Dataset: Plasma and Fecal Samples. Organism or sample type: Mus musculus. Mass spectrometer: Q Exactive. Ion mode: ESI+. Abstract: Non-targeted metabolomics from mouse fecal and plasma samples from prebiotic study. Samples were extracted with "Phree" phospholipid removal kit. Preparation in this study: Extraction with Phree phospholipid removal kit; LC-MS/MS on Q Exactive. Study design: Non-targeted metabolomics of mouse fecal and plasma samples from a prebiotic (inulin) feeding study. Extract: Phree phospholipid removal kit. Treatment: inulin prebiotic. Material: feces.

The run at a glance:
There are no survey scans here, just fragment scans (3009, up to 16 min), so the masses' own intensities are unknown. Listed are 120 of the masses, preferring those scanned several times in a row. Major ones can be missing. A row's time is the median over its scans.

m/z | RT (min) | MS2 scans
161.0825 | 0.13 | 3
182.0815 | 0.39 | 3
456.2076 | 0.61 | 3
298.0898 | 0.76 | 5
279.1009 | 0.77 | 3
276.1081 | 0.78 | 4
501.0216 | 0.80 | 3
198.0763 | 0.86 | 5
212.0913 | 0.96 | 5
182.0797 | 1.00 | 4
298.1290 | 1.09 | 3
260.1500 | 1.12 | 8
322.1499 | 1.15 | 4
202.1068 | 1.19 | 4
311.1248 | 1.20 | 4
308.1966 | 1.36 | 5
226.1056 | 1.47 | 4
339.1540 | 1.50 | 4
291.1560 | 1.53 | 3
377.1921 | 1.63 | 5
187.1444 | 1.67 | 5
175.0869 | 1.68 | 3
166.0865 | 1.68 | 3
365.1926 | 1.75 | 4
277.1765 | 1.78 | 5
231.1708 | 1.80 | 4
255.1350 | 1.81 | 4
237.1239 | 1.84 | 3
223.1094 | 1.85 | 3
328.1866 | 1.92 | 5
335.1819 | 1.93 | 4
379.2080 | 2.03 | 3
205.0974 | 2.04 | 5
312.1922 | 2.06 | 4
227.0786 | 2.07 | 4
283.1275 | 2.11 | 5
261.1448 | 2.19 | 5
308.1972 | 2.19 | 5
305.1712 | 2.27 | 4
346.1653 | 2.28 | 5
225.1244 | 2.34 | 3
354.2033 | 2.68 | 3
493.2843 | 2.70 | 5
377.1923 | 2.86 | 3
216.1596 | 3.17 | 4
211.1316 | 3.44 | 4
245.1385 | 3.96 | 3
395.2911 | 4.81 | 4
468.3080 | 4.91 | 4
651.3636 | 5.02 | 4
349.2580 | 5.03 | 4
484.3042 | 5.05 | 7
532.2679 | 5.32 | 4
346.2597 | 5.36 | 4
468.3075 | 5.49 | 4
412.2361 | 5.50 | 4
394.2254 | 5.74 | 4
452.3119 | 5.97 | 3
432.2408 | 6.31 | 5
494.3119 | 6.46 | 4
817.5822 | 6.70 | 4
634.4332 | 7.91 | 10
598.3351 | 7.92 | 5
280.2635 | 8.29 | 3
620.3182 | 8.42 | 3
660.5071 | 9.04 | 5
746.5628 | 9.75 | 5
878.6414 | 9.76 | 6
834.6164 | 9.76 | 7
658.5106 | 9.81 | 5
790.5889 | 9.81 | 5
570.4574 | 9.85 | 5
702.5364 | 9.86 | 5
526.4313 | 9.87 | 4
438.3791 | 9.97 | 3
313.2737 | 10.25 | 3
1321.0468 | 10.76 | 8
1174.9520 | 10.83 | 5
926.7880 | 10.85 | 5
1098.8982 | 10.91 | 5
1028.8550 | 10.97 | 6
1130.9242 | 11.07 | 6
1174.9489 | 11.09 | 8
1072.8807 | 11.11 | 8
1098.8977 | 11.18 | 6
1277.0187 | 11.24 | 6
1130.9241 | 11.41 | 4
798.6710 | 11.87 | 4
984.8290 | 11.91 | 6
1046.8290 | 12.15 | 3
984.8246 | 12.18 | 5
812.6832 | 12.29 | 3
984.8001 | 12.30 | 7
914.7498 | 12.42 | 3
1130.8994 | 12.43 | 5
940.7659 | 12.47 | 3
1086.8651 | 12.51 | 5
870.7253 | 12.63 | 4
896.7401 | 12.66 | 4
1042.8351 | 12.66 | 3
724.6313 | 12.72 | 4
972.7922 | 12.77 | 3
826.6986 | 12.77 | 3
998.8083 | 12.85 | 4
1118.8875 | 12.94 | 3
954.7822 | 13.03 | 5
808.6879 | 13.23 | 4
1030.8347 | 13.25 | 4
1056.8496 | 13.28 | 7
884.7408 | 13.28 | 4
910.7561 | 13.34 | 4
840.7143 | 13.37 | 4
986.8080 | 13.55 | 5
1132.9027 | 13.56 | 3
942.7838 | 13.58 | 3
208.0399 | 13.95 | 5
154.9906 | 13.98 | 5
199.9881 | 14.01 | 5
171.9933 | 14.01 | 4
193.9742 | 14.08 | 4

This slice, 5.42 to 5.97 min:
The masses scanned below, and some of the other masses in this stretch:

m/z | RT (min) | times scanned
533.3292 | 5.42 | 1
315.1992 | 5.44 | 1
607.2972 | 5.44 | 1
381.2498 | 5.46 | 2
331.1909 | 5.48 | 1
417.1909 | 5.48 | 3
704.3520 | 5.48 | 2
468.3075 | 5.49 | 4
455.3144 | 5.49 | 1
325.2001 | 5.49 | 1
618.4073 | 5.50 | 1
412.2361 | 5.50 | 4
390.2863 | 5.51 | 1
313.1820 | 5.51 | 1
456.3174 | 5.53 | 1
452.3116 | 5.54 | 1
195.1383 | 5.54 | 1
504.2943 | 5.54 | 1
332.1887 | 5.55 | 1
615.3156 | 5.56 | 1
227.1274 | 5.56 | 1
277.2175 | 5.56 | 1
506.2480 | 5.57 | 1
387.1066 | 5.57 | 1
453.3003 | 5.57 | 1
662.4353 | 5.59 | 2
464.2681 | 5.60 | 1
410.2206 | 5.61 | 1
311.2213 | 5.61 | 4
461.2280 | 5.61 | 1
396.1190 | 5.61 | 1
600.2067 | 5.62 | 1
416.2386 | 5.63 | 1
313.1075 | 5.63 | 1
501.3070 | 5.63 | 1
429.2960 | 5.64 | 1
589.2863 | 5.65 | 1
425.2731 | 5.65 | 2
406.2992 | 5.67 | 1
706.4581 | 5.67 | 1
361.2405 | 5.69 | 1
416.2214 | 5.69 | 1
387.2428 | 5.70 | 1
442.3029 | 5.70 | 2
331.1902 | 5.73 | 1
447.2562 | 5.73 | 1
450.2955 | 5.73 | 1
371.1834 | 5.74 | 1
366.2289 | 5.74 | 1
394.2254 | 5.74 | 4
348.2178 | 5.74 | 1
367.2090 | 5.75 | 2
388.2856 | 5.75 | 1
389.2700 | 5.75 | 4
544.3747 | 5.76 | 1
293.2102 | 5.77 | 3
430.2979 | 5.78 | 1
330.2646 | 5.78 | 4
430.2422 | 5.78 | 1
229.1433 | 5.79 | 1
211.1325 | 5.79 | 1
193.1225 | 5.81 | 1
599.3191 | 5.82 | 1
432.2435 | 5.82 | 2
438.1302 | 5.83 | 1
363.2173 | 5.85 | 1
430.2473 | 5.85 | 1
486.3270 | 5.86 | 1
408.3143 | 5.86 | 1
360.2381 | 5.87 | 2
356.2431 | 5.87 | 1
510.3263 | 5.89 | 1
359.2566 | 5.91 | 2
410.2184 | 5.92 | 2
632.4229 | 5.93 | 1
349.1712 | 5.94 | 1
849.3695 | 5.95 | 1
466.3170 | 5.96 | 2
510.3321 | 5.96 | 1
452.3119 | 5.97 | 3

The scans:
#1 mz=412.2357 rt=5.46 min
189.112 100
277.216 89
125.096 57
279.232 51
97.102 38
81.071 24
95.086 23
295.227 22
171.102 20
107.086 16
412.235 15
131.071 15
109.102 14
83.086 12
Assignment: Ion formula probably C18H38NO7S+. (p = 0.72).
Annotated peaks: m/z 412.235 precursor; m/z 189.112 C9H17O4+; m/z 171.102 C9H15O3+; m/z 131.071 C6H11O3+; m/z 125.096 C8H13O+; m/z 109.102 C8H13+; m/z 107.086 C8H11+; m/z 97.102 C7H13+; m/z 95.086 C7H11+; m/z 83.086 C6H11+; m/z 81.071 C6H9+

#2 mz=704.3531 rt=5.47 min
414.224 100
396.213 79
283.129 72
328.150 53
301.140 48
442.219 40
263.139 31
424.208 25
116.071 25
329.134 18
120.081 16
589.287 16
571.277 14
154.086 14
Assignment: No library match. No confident formula. Low-mass fragments fit 154.086 C8H12NO2+, 120.081 C8H10N+, 116.071 C5H10NO2+.

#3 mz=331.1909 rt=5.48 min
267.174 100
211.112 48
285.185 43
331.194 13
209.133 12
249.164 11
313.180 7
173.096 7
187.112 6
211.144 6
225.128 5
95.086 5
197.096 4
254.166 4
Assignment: [M+H]+ of C20H26O4; a weak lead is 15-Hydroxy-7-oxodehydroabietic acid, CC(C)(O)c1ccc2c(c1)C(=O)CC1C(C)(C(=O)O)CCCC21C or something close to it. (p = 0.67). Likely class: Prenol lipids.
Annotated peaks: m/z 331.194 precursor; m/z 313.180 C20H25O3+; m/z 285.185 C19H25O2+; m/z 267.174 C19H23O+; m/z 249.164 C19H21+; m/z 225.128 C16H17O+; m/z 211.112 C15H15O+; m/z 209.133 C16H17+; m/z 197.096 C14H13O+; m/z 187.112 C13H15O+; m/z 173.096 C12H13O+; m/z 95.086 C7H11+
Possible structures for C20H26O4 [M+H]+ (probability): 24% 15-Hydroxy-7-oxodehydroabietic acid, CC(C)(O)c1ccc2c(c1)C(=O)CC1C(C)(C(=O)O)CCCC21C; 12% C=C(CO)c1ccc2c(c1)C(O)CC1C(C)(C(=O)O)CCCC21C; 64% none of these

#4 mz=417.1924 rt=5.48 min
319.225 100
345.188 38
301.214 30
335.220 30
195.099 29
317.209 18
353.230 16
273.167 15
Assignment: C18H34NaO7S+; most likely C18H34O7S as [M+Na]+. No structure assigned. (p = 0.78).
Annotated peaks: m/z 353.230 C18H34NaO5+; m/z 345.188 C15H30NaO7+; m/z 335.220 C18H32NaO4+; m/z 319.225 C18H32NaO3+; m/z 273.167 C12H26NaO5+; m/z 195.099 C9H16NaO3+
Possible structures for C18H34O7S [M+Na]+ (probability): 5% 8-(3-octyloxiran-2-yl)-8-sulfooctaneperoxoic acid, CCCCCCCCC1OC1C(CCCCCCC(=O)OO)S(=O)(=O)O; 4% 8-[3-(1-sulfooctyl)oxiran-2-yl]octaneperoxoic acid, CCCCCCCC(C1OC1CCCCCCCC(=O)OO)S(=O)(=O)O; 3% 10-hydroxy-11-(3-pentyloxiran-2-yl)-9-sulfoundecanoic acid, CCCCCC1OC1CC(O)C(CCCCCCCC(=O)O)S(=O)(=O)O; 3% CCCCCC(O)C=CC(O)C(CCCCCCCC(=O)O)S(=O)(=O)O (in silico); 85% none of these

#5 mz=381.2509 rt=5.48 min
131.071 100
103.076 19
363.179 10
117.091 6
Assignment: Ion formula probably C18H37O8+. (p = 0.61).
Annotated peaks: m/z 131.071 C6H11O3+; m/z 117.091 C6H13O2+; m/z 103.076 C5H11O2+
Possible structures for C18H36O8 [M+H]+ (probability): 13% CC(O)COC(C)COC(C)COC(C)COC(C)COC(C)C(=O)O (in silico); 87% none of these

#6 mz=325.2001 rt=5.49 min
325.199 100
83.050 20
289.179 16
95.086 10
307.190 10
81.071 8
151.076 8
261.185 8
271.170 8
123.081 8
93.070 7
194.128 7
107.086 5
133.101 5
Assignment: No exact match. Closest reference: FA 18:2;O3 ([M+H-H2O]+ 311.2217), shifted by +13.9793 (+O -H2). That gives C18H29O5+. Treat the relationship as a lead only.
Annotated peaks: m/z 325.199 precursor; m/z 307.190 C18H27O4+; m/z 289.179 C18H25O3+; m/z 271.170 C18H23O2+; m/z 151.076 C9H11O2+; m/z 133.101 C10H13+; m/z 123.081 C8H11O+; m/z 107.086 C8H11+; m/z 95.086 C7H11+; m/z 93.070 C7H9+; m/z 83.050 C5H7O+; m/z 81.071 C6H9+

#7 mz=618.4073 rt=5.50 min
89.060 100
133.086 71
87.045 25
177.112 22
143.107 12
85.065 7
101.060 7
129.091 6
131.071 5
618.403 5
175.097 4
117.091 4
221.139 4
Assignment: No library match. Formula candidates: C28H60NO13+, score 0.32. Low-mass fragments fit 143.107 C8H15O2+, 133.086 C6H13O3+, 129.091 C7H13O2+, 101.060 C5H9O2+, 89.060 C4H9O2+, 87.045 C4H7O2+, 85.065 C5H9O+.

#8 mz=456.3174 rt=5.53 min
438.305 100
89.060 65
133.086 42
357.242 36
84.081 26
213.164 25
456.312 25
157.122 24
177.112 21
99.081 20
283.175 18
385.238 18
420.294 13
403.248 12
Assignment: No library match. No confident formula. Low-mass fragments fit 157.122 C9H17O2+, 133.086 C6H13O3+, 99.081 C6H11O+, 89.060 C4H9O2+, 84.081 C5H10N+.

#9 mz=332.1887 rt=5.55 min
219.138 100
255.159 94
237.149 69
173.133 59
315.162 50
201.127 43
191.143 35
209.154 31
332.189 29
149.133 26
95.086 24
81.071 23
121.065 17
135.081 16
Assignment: Composition C16H30NO4S+; not identified further. (p = 0.90).
Annotated peaks: m/z 332.189 precursor; m/z 315.162 C16H27O4S+; m/z 255.159 C14H23O4+; m/z 237.149 C14H21O3+; m/z 219.138 C14H19O2+; m/z 209.154 C13H21O2+; m/z 201.127 C14H17O+; m/z 191.143 C13H19O+; m/z 173.133 C13H17+; m/z 149.133 C11H17+; m/z 135.081 C9H11O+; m/z 121.065 C8H9O+; m/z 95.086 C7H11+; m/z 81.071 C6H9+

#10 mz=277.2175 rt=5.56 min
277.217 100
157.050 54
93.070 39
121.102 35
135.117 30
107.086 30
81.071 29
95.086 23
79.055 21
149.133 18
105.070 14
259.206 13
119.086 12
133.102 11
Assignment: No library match. No confident formula. Low-mass fragments fit 149.133 C11H17+, 135.117 C10H15+, 133.102 C10H13+, 121.102 C9H13+, 119.086 C9H11+, 107.086 C8H11+, 105.070 C8H9+, 95.086 C7H11+, 93.070 C7H9+, 81.071 C6H9+, 79.055 C6H7+.

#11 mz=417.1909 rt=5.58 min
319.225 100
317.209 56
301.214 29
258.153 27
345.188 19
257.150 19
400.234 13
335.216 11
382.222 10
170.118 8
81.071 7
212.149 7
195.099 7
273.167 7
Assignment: Ion formula probably C18H34NaO7S+. This ion alone may not settle the call. (p = 0.68).
Annotated peaks: m/z 345.188 C15H30NaO7+; m/z 319.225 C18H32NaO3+; m/z 273.167 C12H26NaO5+; m/z 195.099 C9H16NaO3+; m/z 81.071 C6H9+

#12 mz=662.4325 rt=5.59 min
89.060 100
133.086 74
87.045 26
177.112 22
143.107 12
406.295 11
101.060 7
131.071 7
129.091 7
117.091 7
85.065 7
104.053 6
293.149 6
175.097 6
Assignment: C30H64NO14+; most likely C30H60O14 as [M+NH4]+. No structure assigned. (p = 0.84).
Annotated peaks: m/z 177.112 C8H17O4+; m/z 175.097 C8H15O4+; m/z 143.107 C8H15O2+; m/z 133.086 C6H13O3+; m/z 131.071 C6H11O3+; m/z 129.091 C7H13O2+; m/z 117.091 C6H13O2+; m/z 101.060 C5H9O2+; m/z 89.060 C4H9O2+; m/z 87.045 C4H7O2+; m/z 85.065 C5H9O+

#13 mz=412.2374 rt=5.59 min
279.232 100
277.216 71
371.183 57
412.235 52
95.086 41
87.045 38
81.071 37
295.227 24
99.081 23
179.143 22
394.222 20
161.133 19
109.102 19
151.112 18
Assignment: Appears at about the same time as scan 4, and the two masses fit one molecule, C18H34O7S, as [M+Na]+ there and [M+NH4]+ here. The ion is then C18H38NO7S+.
Annotated peaks: m/z 412.235 precursor; m/z 179.143 C12H19O+; m/z 161.133 C12H17+; m/z 151.112 C10H15O+; m/z 109.102 C8H13+; m/z 99.081 C6H11O+; m/z 95.086 C7H11+; m/z 87.045 C4H7O2+; m/z 81.071 C6H9+

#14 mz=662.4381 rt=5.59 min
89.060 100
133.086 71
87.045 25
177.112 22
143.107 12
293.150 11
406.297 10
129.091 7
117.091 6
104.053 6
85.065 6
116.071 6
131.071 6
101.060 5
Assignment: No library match. Formula candidates: C36H60N3O8+, score 0.36. Low-mass fragments fit 143.107 C8H15O2+, 133.086 C6H13O3+, 131.071 C6H11O3+, 129.091 C7H13O2+, 117.091 C6H13O2+, 116.071 C5H10NO2+, 101.060 C5H9O2+, 89.060 C4H9O2+, 87.045 C4H7O2+, 85.065 C5H9O+.

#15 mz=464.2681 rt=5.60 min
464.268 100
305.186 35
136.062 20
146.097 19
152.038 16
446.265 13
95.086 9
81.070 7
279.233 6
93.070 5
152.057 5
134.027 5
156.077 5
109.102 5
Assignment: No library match. No confident formula. Low-mass fragments fit 156.077 C6H10N3O2+, 146.097 C10H12N+, 136.062 C5H6N5+, 109.102 C8H13+, 95.086 C7H11+, 93.070 C7H9+, 81.070 C6H9+.

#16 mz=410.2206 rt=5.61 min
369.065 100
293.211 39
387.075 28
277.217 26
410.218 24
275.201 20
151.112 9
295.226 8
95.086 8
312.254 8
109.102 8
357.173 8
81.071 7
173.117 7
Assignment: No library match. No confident formula. Low-mass fragments fit 109.102 C8H13+, 95.086 C7H11+, 81.071 C6H9+.

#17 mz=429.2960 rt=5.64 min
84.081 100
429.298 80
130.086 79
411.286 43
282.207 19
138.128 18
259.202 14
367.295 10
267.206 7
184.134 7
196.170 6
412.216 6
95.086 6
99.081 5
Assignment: Ion formula probably C22H41N2O6+. This ion alone may not settle the call. (p = 0.69).
Annotated peaks: m/z 429.298 precursor; m/z 411.286 C22H39N2O5+; m/z 367.295 C21H39N2O3+; m/z 282.207 C16H28NO3+; m/z 267.206 C15H27N2O2+; m/z 259.202 C13H27N2O3+; m/z 196.170 C12H22NO+; m/z 184.134 C10H18NO2+; m/z 138.128 C9H16N+; m/z 130.086 C6H12NO2+; m/z 99.081 C6H11O+; m/z 95.086 C7H11+; m/z 84.081 C5H10N+

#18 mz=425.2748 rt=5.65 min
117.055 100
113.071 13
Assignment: C20H41O9+; most likely C20H40O9 as [M+H]+. No structure assigned. (p = 0.72).
Annotated peaks: m/z 117.055 C5H9O3+

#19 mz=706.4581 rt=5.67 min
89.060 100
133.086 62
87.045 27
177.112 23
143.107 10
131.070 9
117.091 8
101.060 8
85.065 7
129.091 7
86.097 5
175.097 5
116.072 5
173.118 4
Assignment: Ion formula probably C32H68NO15+. (p = 0.51).
Annotated peaks: m/z 177.112 C8H17O4+; m/z 175.097 C8H15O4+; m/z 173.118 C9H17O3+; m/z 143.107 C8H15O2+; m/z 133.086 C6H13O3+; m/z 131.070 C6H11O3+; m/z 129.091 C7H13O2+; m/z 117.091 C6H13O2+; m/z 101.060 C5H9O2+; m/z 89.060 C4H9O2+; m/z 87.045 C4H7O2+; m/z 85.065 C5H9O+

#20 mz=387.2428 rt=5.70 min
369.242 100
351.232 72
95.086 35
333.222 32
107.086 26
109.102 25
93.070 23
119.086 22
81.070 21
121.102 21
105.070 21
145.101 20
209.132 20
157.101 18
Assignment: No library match. No confident formula. Low-mass fragments fit 157.101 C12H13+, 145.101 C11H13+, 121.102 C9H13+, 119.086 C9H11+, 109.102 C8H13+, 107.086 C8H11+, 105.070 C8H9+, 95.086 C7H11+, 93.070 C7H9+, 81.070 C6H9+.

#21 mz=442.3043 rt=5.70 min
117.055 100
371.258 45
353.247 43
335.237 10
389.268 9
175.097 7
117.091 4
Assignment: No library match. Formula candidates: C26H40N3O3+, score 0.46. Low-mass fragments fit 117.055 C5H9O3+.

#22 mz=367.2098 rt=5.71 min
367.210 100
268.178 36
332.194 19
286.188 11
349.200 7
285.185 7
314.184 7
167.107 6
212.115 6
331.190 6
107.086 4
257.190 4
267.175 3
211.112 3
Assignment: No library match. No confident formula. Losses from the precursor: H2O to 349.200, 2 H2O to 331.190. Low-mass fragments fit 107.086 C8H11+.

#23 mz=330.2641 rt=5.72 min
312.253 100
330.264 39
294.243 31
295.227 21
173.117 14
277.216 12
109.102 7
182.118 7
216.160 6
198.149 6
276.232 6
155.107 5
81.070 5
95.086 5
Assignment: Composition C18H36NO4+; not identified further. (p = 1.00).
Annotated peaks: m/z 330.264 precursor; m/z 312.253 C18H34NO3+; m/z 295.227 C18H31O3+; m/z 294.243 C18H32NO2+; m/z 277.216 C18H29O2+; m/z 276.232 C18H30NO+; m/z 216.160 C11H22NO3+; m/z 198.149 C11H20NO2+; m/z 173.117 C9H17O3+; m/z 155.107 C9H15O2+; m/z 109.102 C8H13+; m/z 95.086 C7H11+; m/z 81.070 C6H9+

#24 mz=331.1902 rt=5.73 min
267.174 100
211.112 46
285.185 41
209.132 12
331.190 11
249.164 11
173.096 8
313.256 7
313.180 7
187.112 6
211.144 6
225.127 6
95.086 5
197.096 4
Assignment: Composition C20H27O4+; not identified further. (p = 1.00). Likely class: Prenol lipids.
Annotated peaks: m/z 331.190 precursor; m/z 313.180 C20H25O3+; m/z 285.185 C19H25O2+; m/z 267.174 C19H23O+; m/z 249.164 C19H21+; m/z 225.127 C16H17O+; m/z 211.112 C15H15O+; m/z 209.132 C16H17+; m/z 197.096 C14H13O+; m/z 187.112 C13H15O+; m/z 173.096 C12H13O+; m/z 95.086 C7H11+

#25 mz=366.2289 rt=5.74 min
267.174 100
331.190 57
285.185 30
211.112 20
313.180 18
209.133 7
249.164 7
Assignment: C20H32NO5+; most likely C20H28O5 as [M+NH4]+. No structure assigned. (p = 0.98). Likely class: Prenol lipids.
Annotated peaks: m/z 331.190 C20H27O4+; m/z 313.180 C20H25O3+; m/z 285.185 C19H25O2+; m/z 267.174 C19H23O+; m/z 249.164 C19H21+

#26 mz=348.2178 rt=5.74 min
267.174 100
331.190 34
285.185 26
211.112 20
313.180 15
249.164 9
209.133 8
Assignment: C20H30NO4+; most likely C20H26O4 as [M+NH4]+. No structure assigned. (p = 0.99).
Annotated peaks: m/z 331.190 C20H27O4+; m/z 313.180 C20H25O3+; m/z 285.185 C19H25O2+; m/z 267.174 C19H23O+; m/z 249.164 C19H21+
Possible structures for C20H26O4 [M+NH4]+ (probability): 7% C=C(CO)c1ccc2c(c1)C(O)CC1C(C)(C(=O)O)CCCC21C; 3% 15-Hydroxy-7-oxodehydroabietic acid, CC(C)(O)c1ccc2c(c1)C(=O)CC1C(C)(C(=O)O)CCCC21C; 90% none of these

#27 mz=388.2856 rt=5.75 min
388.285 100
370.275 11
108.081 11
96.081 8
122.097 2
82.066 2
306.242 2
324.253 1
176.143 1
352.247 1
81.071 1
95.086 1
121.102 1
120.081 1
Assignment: C24H38NO3+; most likely C24H37NO3 as [M+H]+. No structure assigned. (p = 0.85). Likely class: Steroids and steroid derivatives.
Annotated peaks: m/z 388.285 precursor; m/z 370.275 C24H36NO2+; m/z 324.253 C19H34NO3+; m/z 306.242 C19H32NO2+; m/z 176.143 C12H18N+; m/z 122.097 C8H12N+; m/z 121.102 C9H13+; m/z 120.081 C8H10N+; m/z 108.081 C7H10N+; m/z 96.081 C6H10N+; m/z 95.086 C7H11+; m/z 82.066 C5H8N+; m/z 81.071 C6H9+

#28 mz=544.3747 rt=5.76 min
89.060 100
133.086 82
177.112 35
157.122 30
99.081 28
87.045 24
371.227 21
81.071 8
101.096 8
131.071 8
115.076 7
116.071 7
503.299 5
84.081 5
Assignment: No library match. Formula candidates: C27H56NNaO6P+, score 0.17. Low-mass fragments fit 133.086 C6H13O3+, 131.071 C6H11O3+, 116.071 C5H10NO2+, 115.076 C6H11O2+, 101.096 C6H13O+, 99.081 C6H11O+, 89.060 C4H9O2+, 87.045 C4H7O2+, 84.081 C5H10N+, 81.071 C6H9+.

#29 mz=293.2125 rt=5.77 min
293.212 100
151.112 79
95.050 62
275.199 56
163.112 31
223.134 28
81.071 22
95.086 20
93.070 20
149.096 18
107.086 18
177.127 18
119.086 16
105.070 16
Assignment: Composition C18H29O3+; not identified further. (p = 1.00).
Annotated peaks: m/z 293.212 precursor; m/z 223.134 C13H19O3+; m/z 177.127 C12H17O+; m/z 163.112 C11H15O+; m/z 151.112 C10H15O+; m/z 149.096 C10H13O+; m/z 119.086 C9H11+; m/z 107.086 C8H11+; m/z 105.070 C8H9+; m/z 95.086 C7H11+; m/z 95.050 C6H7O+; m/z 93.070 C7H9+; m/z 81.071 C6H9+

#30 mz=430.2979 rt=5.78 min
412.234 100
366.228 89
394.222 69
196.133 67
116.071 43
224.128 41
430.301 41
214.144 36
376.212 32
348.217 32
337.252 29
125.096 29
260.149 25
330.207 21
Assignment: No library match. No confident formula. Low-mass fragments fit 125.096 C8H13O+, 116.071 C5H10NO2+.

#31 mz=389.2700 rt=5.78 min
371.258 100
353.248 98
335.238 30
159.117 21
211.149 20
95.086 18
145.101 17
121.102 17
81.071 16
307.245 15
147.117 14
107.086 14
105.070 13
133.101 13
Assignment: Composition C24H37O4+; not identified further. (p = 1.00). Likely class: Steroids and steroid derivatives.
Annotated peaks: m/z 371.258 C24H35O3+; m/z 353.248 C24H33O2+; m/z 335.238 C24H31O+; m/z 211.149 C16H19+; m/z 159.117 C12H15+; m/z 147.117 C11H15+; m/z 145.101 C11H13+; m/z 133.101 C10H13+; m/z 121.102 C9H13+; m/z 107.086 C8H11+; m/z 105.070 C8H9+; m/z 95.086 C7H11+; m/z 81.071 C6H9+

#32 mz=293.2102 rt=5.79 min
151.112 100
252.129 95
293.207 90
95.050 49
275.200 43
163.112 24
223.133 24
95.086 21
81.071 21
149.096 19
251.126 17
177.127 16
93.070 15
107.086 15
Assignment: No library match. No confident formula. Losses from the precursor: H2O to 275.200. Low-mass fragments fit 107.086 C8H11+, 95.086 C7H11+, 95.050 C6H7O+, 93.070 C7H9+, 81.071 C6H9+.

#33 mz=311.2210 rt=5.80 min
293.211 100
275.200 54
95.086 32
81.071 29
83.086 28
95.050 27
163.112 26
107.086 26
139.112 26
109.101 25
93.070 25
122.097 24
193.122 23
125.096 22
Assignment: Composition C18H31O4+; not identified further. (p = 1.00).
Annotated peaks: m/z 293.211 C18H29O3+; m/z 275.200 C18H27O2+; m/z 193.122 C12H17O2+; m/z 163.112 C11H15O+; m/z 139.112 C9H15O+; m/z 125.096 C8H13O+; m/z 109.101 C8H13+; m/z 107.086 C8H11+; m/z 95.086 C7H11+; m/z 95.050 C6H7O+; m/z 93.070 C7H9+; m/z 83.086 C6H11+; m/z 81.071 C6H9+

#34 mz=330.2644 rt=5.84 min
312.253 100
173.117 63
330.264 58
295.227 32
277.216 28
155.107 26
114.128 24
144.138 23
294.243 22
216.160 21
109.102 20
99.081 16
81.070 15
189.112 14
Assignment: Composition C18H36NO4+; not identified further. (p = 1.00).
Annotated peaks: m/z 330.264 precursor; m/z 312.253 C18H34NO3+; m/z 295.227 C18H31O3+; m/z 294.243 C18H32NO2+; m/z 277.216 C18H29O2+; m/z 216.160 C11H22NO3+; m/z 189.112 C9H17O4+; m/z 173.117 C9H17O3+; m/z 155.107 C9H15O2+; m/z 144.138 C8H18NO+; m/z 114.128 C7H16N+; m/z 109.102 C8H13+; m/z 99.081 C6H11O+; m/z 81.070 C6H9+

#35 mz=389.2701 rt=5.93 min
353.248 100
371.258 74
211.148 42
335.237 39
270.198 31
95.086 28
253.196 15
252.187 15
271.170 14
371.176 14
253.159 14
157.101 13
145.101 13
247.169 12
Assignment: Composition C24H37O4+; not identified further. (p = 1.00). Likely class: Steroids and steroid derivatives.
Annotated peaks: m/z 371.258 C24H35O3+; m/z 353.248 C24H33O2+; m/z 335.237 C24H31O+; m/z 271.170 C18H23O2+; m/z 270.198 C19H26O+•; m/z 253.196 C19H25+; m/z 252.187 C19H24+•; m/z 247.169 C16H23O2+; m/z 211.148 C16H19+; m/z 157.101 C12H13+; m/z 145.101 C11H13+; m/z 95.086 C7H11+

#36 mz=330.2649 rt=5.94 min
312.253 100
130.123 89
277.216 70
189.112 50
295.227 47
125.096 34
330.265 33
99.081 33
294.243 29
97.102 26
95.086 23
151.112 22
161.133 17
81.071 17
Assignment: Composition C18H36NO4+; not identified further. (p = 0.94).
Annotated peaks: m/z 330.265 precursor; m/z 312.253 C18H34NO3+; m/z 295.227 C18H31O3+; m/z 294.243 C18H32NO2+; m/z 277.216 C18H29O2+; m/z 189.112 C9H17O4+; m/z 161.133 C12H17+; m/z 151.112 C10H15O+; m/z 125.096 C8H13O+; m/z 99.081 C6H11O+; m/z 97.102 C7H13+; m/z 95.086 C7H11+; m/z 81.071 C6H9+

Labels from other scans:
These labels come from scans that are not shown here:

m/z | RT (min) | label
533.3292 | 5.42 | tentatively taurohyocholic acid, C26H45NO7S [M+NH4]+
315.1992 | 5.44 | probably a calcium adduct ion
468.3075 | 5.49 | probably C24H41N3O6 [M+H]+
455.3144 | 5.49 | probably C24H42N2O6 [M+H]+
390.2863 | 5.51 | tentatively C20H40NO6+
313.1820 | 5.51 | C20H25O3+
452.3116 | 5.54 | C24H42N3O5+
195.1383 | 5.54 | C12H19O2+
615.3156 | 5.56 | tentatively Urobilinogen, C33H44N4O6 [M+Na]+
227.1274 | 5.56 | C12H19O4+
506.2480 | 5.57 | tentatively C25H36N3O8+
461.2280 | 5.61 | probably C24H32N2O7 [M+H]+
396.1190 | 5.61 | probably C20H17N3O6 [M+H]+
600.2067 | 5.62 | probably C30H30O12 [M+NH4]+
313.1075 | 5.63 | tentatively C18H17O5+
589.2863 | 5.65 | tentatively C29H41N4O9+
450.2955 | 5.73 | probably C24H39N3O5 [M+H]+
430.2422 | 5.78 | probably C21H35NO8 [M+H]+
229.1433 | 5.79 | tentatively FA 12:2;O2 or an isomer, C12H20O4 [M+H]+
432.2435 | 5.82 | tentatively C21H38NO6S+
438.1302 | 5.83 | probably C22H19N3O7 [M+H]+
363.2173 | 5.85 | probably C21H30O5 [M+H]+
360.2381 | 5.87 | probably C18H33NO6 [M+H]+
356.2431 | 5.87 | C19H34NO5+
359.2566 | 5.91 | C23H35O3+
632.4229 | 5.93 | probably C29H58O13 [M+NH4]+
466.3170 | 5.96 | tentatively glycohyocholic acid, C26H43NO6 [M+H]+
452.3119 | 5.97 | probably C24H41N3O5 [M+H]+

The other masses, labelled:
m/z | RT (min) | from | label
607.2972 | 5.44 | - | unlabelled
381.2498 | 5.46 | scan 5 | tentatively C18H37O8+
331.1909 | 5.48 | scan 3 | tentatively 15-Hydroxy-7-oxodehydroabietic acid or an isomer, C20H26O4 [M+H]+
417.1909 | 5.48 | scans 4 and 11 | probably C18H34O7S [M+Na]+
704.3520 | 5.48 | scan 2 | unlabelled
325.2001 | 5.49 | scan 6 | C18H29O5+
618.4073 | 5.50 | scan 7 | unlabelled
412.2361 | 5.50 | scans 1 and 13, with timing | probably [M+NH4]+ of the molecule that gives 417.1909 (C18H34O7S)
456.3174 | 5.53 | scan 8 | unlabelled
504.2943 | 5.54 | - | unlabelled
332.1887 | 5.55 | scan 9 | C16H30NO4S+
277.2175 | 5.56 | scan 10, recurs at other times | unlabelled (perhaps background, or a peak's tail)
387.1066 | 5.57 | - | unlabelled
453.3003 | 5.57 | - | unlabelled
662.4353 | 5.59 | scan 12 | probably C30H60O14 [M+NH4]+
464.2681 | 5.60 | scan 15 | unlabelled
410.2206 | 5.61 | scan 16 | unlabelled
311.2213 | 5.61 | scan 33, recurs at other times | C18H31O4+ (perhaps background, or a peak's tail)
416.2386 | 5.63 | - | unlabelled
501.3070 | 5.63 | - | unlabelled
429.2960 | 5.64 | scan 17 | tentatively C22H41N2O6+
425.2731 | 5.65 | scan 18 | probably C20H40O9 [M+H]+
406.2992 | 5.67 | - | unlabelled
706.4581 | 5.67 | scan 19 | tentatively C32H68NO15+
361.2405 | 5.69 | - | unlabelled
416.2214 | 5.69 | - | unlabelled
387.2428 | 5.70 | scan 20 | unlabelled
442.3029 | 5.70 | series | likely an ethoxylated polymer, one of a series 44.026 Da apart in neutral mass
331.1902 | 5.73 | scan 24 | C20H27O4+
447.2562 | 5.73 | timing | probably [M+Na]+ of the molecule that gives 425.2731 (C20H40O9)
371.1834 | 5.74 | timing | probably [M+Na]+ of the molecule that gives 366.2289 (C20H28O5)
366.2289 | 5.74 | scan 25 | probably C20H28O5 [M+NH4]+
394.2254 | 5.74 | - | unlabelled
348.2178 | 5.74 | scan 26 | probably C20H26O4 [M+NH4]+
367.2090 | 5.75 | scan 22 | unlabelled
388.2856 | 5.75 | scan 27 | probably C24H37NO3 [M+H]+
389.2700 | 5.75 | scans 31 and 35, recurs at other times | C24H37O4+ (perhaps background, or a peak's tail)
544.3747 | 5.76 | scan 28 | unlabelled
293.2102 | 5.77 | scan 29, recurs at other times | C18H29O3+ (perhaps background, or a peak's tail)
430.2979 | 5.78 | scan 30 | unlabelled
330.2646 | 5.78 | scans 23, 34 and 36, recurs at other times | C18H36NO4+ (perhaps background, or a peak's tail)
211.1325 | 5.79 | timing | probably [M+H-H2O]+ of the molecule that gives 229.1433 (tentatively FA 12:2;O2 or an isomer)
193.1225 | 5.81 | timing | probably [M+H-2H2O]+ of the molecule that gives 229.1433 (tentatively FA 12:2;O2 or an isomer)
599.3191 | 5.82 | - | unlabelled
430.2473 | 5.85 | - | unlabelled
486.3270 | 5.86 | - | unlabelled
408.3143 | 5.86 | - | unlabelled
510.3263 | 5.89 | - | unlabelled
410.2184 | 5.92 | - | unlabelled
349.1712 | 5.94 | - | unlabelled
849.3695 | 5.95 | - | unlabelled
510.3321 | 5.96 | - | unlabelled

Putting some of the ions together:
- At 5.48 min, 2 masses probably come from one molecule, C18H34O7S: 417.1909 [M+Na]+ and 412.2361 [M+NH4]+.
- At 5.65 min, 2 masses probably come from one molecule, C20H40O9: 425.2731 [M+H]+ and 447.2562 [M+Na]+.
- At 5.74 min, 2 masses probably come from one molecule, C20H28O5: 366.2289 [M+NH4]+ and 371.1834 [M+Na]+.
- At 5.79 min, 3 masses probably come from one molecule, tentatively FA 12:2;O2 or an isomer (C12H20O4): 229.1433 [M+H]+, 211.1325 [M+H-H2O]+ and 193.1225 [M+H-2H2O]+.